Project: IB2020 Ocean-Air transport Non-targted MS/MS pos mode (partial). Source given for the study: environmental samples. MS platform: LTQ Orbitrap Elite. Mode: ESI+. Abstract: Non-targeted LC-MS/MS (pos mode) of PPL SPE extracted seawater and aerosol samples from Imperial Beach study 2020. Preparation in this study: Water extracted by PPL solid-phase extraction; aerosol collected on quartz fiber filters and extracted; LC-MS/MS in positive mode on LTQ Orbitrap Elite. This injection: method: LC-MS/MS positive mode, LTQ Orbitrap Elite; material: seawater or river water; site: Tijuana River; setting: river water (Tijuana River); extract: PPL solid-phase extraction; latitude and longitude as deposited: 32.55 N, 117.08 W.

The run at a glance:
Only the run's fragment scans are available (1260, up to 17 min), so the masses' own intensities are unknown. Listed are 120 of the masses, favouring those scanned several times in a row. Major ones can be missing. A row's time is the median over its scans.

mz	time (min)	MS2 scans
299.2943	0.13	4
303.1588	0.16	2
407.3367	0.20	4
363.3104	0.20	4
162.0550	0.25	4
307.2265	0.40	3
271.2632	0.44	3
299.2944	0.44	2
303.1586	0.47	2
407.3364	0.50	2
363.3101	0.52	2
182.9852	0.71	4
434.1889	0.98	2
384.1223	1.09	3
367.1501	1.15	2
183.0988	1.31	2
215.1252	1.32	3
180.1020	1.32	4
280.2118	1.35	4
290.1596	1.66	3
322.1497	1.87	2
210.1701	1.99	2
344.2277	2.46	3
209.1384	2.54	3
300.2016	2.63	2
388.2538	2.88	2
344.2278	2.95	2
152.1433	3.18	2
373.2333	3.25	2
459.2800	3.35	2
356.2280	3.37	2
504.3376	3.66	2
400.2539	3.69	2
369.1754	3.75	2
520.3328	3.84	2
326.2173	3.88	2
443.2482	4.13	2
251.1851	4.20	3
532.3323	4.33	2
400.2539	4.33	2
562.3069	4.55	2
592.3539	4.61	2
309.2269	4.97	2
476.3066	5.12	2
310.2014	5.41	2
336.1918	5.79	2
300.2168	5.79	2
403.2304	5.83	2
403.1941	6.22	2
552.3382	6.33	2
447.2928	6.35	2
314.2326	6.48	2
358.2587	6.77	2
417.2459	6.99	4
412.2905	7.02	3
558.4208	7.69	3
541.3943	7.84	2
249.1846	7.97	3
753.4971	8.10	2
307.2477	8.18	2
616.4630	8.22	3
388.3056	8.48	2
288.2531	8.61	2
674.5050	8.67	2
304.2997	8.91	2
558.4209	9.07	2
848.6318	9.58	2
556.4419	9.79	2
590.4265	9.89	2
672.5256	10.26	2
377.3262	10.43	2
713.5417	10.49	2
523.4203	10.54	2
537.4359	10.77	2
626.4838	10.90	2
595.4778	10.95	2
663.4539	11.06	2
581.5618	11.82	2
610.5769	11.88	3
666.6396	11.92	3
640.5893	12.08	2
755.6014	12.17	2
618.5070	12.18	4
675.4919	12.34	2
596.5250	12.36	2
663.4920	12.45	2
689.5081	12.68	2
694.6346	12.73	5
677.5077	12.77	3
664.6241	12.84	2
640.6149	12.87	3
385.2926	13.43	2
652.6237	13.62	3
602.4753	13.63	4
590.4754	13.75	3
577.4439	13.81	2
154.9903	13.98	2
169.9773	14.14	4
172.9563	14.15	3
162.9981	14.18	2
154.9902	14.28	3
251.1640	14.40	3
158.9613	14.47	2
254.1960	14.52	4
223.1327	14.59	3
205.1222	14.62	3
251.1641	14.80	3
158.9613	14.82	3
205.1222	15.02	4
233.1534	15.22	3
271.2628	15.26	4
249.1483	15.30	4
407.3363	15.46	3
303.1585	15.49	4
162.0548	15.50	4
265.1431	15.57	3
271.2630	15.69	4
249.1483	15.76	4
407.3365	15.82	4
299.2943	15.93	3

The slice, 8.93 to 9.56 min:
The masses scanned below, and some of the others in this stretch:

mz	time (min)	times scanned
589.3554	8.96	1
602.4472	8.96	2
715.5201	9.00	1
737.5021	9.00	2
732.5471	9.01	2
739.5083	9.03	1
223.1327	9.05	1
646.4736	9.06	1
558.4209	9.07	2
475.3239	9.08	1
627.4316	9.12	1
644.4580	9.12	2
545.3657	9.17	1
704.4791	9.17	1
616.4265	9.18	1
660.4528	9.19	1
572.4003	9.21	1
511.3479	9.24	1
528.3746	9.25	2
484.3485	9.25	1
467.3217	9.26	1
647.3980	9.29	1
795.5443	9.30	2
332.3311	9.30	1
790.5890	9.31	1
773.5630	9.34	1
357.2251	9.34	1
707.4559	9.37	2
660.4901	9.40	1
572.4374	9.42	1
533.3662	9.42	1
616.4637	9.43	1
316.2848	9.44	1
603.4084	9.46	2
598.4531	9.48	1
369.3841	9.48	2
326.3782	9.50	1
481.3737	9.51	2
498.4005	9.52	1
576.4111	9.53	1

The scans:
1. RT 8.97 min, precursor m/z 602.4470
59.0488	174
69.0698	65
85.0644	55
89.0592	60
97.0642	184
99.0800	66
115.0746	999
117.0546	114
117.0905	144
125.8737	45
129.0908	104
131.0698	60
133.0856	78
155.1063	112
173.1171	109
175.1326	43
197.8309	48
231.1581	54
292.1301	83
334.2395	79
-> Tentative composition C29H64NO11+.
Ranked candidates for C29H60O11 [M+NH4]+: CC(O)COC(C)COC(C)COC(C)COC(C)COC(C)COC(C)COC(C)COC(C)COCCO (in silico) 6%; CC(CO)OCC(C)OCC(C)OCC(C)OCC(C)OCC(C)OCC(C)OCC(C)OCC(C)OCCO (in silico) 5%; CCOCC(O)COC(C)COC(C)COC(C)COC(C)COC(C)COC(C)COC(C)COC(C)CO 4%; CC(O)COC(C)COC(C)COC(C)COC(C)COC(C)COC(C)COC(C)COC(C)COC(C)O (in silico) 3%; other 82%

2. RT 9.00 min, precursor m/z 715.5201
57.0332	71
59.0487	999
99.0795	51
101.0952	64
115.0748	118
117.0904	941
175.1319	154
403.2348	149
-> Fragments: 117.0904 C6H13O2+, 59.0487 C3H7O+. C36H74O13, seen as [M+H]+; assigned to PPG (12), CC(O)COC(C)COC(C)COC(C)COC(C)COC(C)COC(C)COC(C)COC(C)COC(C)COC(C)COC(C)CO. Likely class: Organooxygen compounds.
Ranked candidates for C36H74O13 [M+H]+: PPG (12), CC(O)COC(C)COC(C)COC(C)COC(C)COC(C)COC(C)COC(C)COC(C)COC(C)COC(C)COC(C)CO 94%; other 6%

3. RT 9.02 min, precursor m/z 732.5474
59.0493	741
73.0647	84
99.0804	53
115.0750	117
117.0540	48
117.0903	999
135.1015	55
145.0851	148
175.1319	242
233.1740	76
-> Comes out with scan 2, and together they fit one molecule, C36H74O13, as [M+H]+ there and [M+NH4]+ here. Peaks explained: 117.0903 C6H13O2+, 59.0493 C3H7O+. C36H74O13, seen as [M+NH4]+; assigned to PPG (12), CC(O)COC(C)COC(C)COC(C)COC(C)COC(C)COC(C)COC(C)COC(C)COC(C)COC(C)COC(C)CO. Likely class: Organooxygen compounds.
Ranked candidates for C36H74O13 [M+NH4]+: PPG (12), CC(O)COC(C)COC(C)COC(C)COC(C)COC(C)COC(C)COC(C)COC(C)COC(C)COC(C)COC(C)CO 90%; other 10%

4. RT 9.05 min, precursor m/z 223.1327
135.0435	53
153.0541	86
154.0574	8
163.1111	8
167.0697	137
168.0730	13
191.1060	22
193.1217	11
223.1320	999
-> Assigned ions: 167.0697 C9H11O3+, 153.0541 C8H9O3+, 135.0435 C8H7O2+. Ion formula C13H19O3+; adduct and structure open.

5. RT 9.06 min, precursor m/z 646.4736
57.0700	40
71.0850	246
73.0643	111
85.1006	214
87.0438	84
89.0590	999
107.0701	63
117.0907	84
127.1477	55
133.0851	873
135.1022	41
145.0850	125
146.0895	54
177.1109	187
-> Assigned product ions: 133.0851 C6H13O3+, 89.0590 C4H9O2+. Ion C31H68NO12+, likely [M+NH4]+ of C31H64O12; structure open.
Ranked candidates for C31H64O12 [M+NH4]+: CCCCCCCCCOCCOCCOCCOCCOCCOCCOCCOCCOCCOCCOCCO 45%; other 55%

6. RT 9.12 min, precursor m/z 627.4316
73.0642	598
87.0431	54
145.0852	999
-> Tentative composition C31H63O12+. Another ion of the same compound would help confirm this.

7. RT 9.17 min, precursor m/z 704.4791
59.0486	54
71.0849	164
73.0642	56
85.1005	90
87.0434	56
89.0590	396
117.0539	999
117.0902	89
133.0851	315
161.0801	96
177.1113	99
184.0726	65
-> Fragments: 133.0851 C6H13O3+, 117.0539 C5H9O3+, 89.0590 C4H9O2+, 71.0849 C5H11+. Ion C33H70NO14+, likely [M+NH4]+ of C33H66O14; structure open.
Ranked candidates for C33H66O14 [M+NH4]+: CCCCCCCCOCCOCCOCCOCCOCCOCCOCCOCCOCCOCCOCCOCCC(=O)O 14%; CCCCCCCCOCCOCCOCCOCCOCCOCCOCCOCCOCCOCCOCCOCC(=O)OC 6%; other 80%

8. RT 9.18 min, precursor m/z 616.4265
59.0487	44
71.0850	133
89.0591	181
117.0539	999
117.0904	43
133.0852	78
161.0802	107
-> Fragment formulas: 117.0539 C5H9O3+, 89.0591 C4H9O2+, 71.0850 C5H11+. Ion C29H62NO12+, likely [M+NH4]+ of C29H58O12; structure open. Likely class: Carboxylic acids and derivatives.
Ranked candidates for C29H58O12 [M+NH4]+: CCCCCCCCOCCOCCOCCOCCOCCOCCOCCOCCOCCOCC(=O)OC 43%; other 57%

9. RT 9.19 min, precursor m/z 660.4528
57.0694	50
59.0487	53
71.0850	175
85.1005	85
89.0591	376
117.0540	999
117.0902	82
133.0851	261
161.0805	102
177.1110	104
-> Fragments: 177.1110 C8H17O4+, 161.0805 C7H13O4+, 133.0851 C6H13O3+, 117.0540 C5H9O3+, 89.0591 C4H9O2+, 71.0850 C5H11+. Ion C31H66NO13+, likely [M+NH4]+ of C31H62O13; structure open.
Ranked candidates for C31H62O13 [M+NH4]+: CCCCCCCCOCCOCCOCCOCCOCCOCCOCCOCCOCCOCCOCC(=O)OC 46%; other 54%

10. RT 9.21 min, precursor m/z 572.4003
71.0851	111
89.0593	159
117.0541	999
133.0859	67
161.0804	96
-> Peaks explained: 161.0804 C7H13O4+, 117.0541 C5H9O3+, 89.0593 C4H9O2+, 71.0851 C5H11+. Tentatively CCCCCCCCOCCOCCOCCOCCOCCOCCOCCOCCOCC(=O)OC (C27H54O11, [M+NH4]+). Likely class: Carboxylic acids and derivatives.
Ranked candidates for C27H54O11 [M+NH4]+: CCCCCCCCOCCOCCOCCOCCOCCOCCOCCOCCOCC(=O)OC 50%; other 50%

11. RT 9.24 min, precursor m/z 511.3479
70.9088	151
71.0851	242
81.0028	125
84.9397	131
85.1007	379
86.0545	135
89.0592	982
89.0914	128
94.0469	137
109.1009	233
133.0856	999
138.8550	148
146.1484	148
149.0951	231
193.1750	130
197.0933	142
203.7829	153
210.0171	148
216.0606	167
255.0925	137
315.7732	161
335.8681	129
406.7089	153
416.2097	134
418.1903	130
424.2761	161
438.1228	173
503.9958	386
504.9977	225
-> Ion formula C25H51O10+; adduct and structure open. Another ion of the same compound would help confirm this.

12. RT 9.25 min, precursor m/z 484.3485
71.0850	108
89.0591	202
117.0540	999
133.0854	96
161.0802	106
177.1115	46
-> Peaks explained: 177.1115 C8H17O4+, 161.0802 C7H13O4+, 133.0854 C6H13O3+, 117.0540 C5H9O3+, 89.0591 C4H9O2+, 71.0850 C5H11+. Likely CCCCCCCCOCCOCCOCCOCCOCCOCCOCC(=O)OC (C23H46O9, [M+NH4]+).
Ranked candidates for C23H46O9 [M+NH4]+: CCCCCCCCOCCOCCOCCOCCOCCOCCOCC(=O)OC 74%; other 26%

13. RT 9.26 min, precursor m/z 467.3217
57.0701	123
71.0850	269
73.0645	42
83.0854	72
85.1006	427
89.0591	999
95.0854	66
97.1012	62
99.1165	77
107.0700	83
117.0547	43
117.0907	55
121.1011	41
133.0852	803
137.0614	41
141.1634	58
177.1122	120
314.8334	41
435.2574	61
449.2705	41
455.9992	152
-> Comes out with scan 12, and together they fit one molecule, C23H46O9, as [M+NH4]+ there and [M+H]+ here. The ion is then C23H47O9+.

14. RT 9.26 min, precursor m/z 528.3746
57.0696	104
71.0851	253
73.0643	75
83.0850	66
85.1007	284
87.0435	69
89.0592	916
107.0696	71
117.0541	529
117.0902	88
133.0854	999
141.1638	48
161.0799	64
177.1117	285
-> Peaks explained: 177.1117 C8H17O4+, 133.0854 C6H13O3+, 117.0541 C5H9O3+, 89.0592 C4H9O2+. Ion C25H54NO10+, likely [M+NH4]+ of C25H50O10; structure open.
Ranked candidates for C25H50O10 [M+NH4]+: CCCCCCCCOCCOCCOCCOCCOCCOCCOCCOCC(=O)OC 8%; CCCCCCCCOCCOCCOCCOCCOCCOCCOCCOCCC(=O)O 6%; CCCCCCCCCCOCCOCCOCCOCCOCCOCCOCCOC(=O)O (in silico) 3%; other 83%

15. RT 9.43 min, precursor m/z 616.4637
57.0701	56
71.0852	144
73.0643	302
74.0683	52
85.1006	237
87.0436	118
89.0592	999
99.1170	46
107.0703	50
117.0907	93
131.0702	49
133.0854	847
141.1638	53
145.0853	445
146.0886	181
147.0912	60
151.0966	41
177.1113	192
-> Peaks explained: 145.0853 C7H13O3+, 133.0854 C6H13O3+, 89.0592 C4H9O2+. Ion C30H66NO11+, likely [M+NH4]+ of C30H62O11; structure open. Likely class: Organooxygen compounds.
Ranked candidates for C30H62O11 [M+NH4]+: CCCCCCCCCCOCCOCCOCCOCCOCCOCCOCCOCCOCCOCCO 46%; other 54%

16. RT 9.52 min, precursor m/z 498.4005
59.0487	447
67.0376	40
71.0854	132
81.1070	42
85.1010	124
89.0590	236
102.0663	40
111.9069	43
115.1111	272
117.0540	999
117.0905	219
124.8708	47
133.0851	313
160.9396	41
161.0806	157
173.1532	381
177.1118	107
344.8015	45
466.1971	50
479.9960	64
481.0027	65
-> Ion C25H56NO8+, likely [M+NH4]+ of C25H52O8; structure open. Likely class: Organooxygen compounds. This scan alone may not settle the call.
Ranked candidates for C25H52O8 [M+NH4]+: CCCCOCC(C)OCC(C)OCC(C)OCC(C)OCC(C)OCC(C)OCC(C)O 34%; CCCCOC(C)COC(C)COC(C)COC(C)COC(C)COC(C)COC(C)CO 6%; CC(C)COC(C)COC(C)COC(C)COC(C)COC(C)COC(C)COC(C)CO 4%; CCC(C)OCC(C)OCC(C)OCC(C)OCC(C)OCC(C)OCC(C)OCC(C)O 3%; other 53%

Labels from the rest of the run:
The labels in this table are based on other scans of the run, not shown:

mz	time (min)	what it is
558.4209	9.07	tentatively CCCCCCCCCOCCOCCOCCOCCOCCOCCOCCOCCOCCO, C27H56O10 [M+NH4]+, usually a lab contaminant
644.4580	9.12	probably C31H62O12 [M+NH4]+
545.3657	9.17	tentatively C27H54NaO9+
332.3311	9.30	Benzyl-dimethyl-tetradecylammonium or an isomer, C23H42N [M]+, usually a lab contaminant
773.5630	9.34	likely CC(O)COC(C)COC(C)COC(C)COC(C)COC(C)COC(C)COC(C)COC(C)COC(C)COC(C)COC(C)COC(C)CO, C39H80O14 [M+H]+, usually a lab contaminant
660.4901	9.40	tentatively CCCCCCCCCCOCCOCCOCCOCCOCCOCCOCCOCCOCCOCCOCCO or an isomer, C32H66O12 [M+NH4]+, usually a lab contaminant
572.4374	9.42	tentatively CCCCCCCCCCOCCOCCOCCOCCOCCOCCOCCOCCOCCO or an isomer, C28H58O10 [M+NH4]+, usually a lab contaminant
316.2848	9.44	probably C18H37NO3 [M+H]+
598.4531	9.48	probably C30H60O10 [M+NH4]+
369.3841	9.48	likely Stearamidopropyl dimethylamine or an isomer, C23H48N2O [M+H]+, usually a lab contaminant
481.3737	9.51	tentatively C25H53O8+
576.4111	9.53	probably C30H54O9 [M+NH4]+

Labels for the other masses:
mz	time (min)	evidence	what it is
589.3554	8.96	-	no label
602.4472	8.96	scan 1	tentatively C29H64NO11+
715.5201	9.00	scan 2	PPG (12), C36H74O13 [M+H]+, usually a lab contaminant
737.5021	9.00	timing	probably [M+Na]+ of the molecule that gives 715.5201 (PPG (12)), usually a lab contaminant
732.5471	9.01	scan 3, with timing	probably [M+NH4]+ of the molecule that gives 715.5201 (PPG (12)), usually a lab contaminant
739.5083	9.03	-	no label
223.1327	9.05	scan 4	C13H19O3+
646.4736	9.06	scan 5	probably C31H64O12 [M+NH4]+
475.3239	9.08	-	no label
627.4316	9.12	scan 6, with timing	probably [M+H]+ of the molecule that gives 644.4580 (C31H62O12)
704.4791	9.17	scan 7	probably C33H66O14 [M+NH4]+, in a PEG-type series, so probably a contaminant
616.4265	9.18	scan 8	probably C29H58O12 [M+NH4]+, in a PEG-type series, so probably a contaminant
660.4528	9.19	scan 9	probably C31H62O13 [M+NH4]+, in a PEG-type series, so probably a contaminant
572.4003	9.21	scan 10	tentatively CCCCCCCCOCCOCCOCCOCCOCCOCCOCCOCCOCC(=O)OC, C27H54O11 [M+NH4]+, usually a lab contaminant
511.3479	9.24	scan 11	probably C25H51O10+
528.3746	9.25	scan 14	probably C25H50O10 [M+NH4]+, in a PEG-type series, so probably a contaminant
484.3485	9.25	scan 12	likely CCCCCCCCOCCOCCOCCOCCOCCOCCOCC(=O)OC, C23H46O9 [M+NH4]+, usually a lab contaminant
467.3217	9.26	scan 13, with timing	probably [M+H]+ of the molecule that gives 484.3485 (likely CCCCCCCCOCCOCCOCCOCCOCCOCCOCC(=O)OC), usually a lab contaminant
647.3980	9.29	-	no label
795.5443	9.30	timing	probably [M+Na]+ of the molecule that gives 773.5630 (C39H80O14), usually a lab contaminant
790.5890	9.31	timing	probably [M+NH4]+ of the molecule that gives 773.5630 (C39H80O14), usually a lab contaminant
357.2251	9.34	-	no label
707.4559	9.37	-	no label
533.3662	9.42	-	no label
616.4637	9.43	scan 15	probably C30H62O11 [M+NH4]+
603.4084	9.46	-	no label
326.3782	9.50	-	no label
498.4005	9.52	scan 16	probably C25H52O8 [M+NH4]+

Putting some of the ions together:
- At 9.00 min, 3 masses probably come from one molecule, PPG (12) (C36H74O13), usually a lab contaminant: 715.5201 [M+H]+, 737.5021 [M+Na]+ and 732.5471 [M+NH4]+.
- At 9.12 min, 2 masses probably come from one molecule, C31H62O12: 644.4580 [M+NH4]+ and 627.4316 [M+H]+.
- At 9.25 min, 2 masses probably come from one molecule, likely CCCCCCCCOCCOCCOCCOCCOCCOCCOCC(=O)OC (C23H46O9), usually a lab contaminant: 484.3485 [M+NH4]+ and 467.3217 [M+H]+.
- At 9.34 min, 3 masses probably come from one molecule, likely CC(O)COC(C)COC(C)COC(C)COC(C)COC(C)COC(C)COC(C)COC(C)COC(C)COC(C)COC(C)COC(C)CO (C39H80O14), usually a lab contaminant: 773.5630 [M+H]+, 795.5443 [M+Na]+ and 790.5890 [M+NH4]+.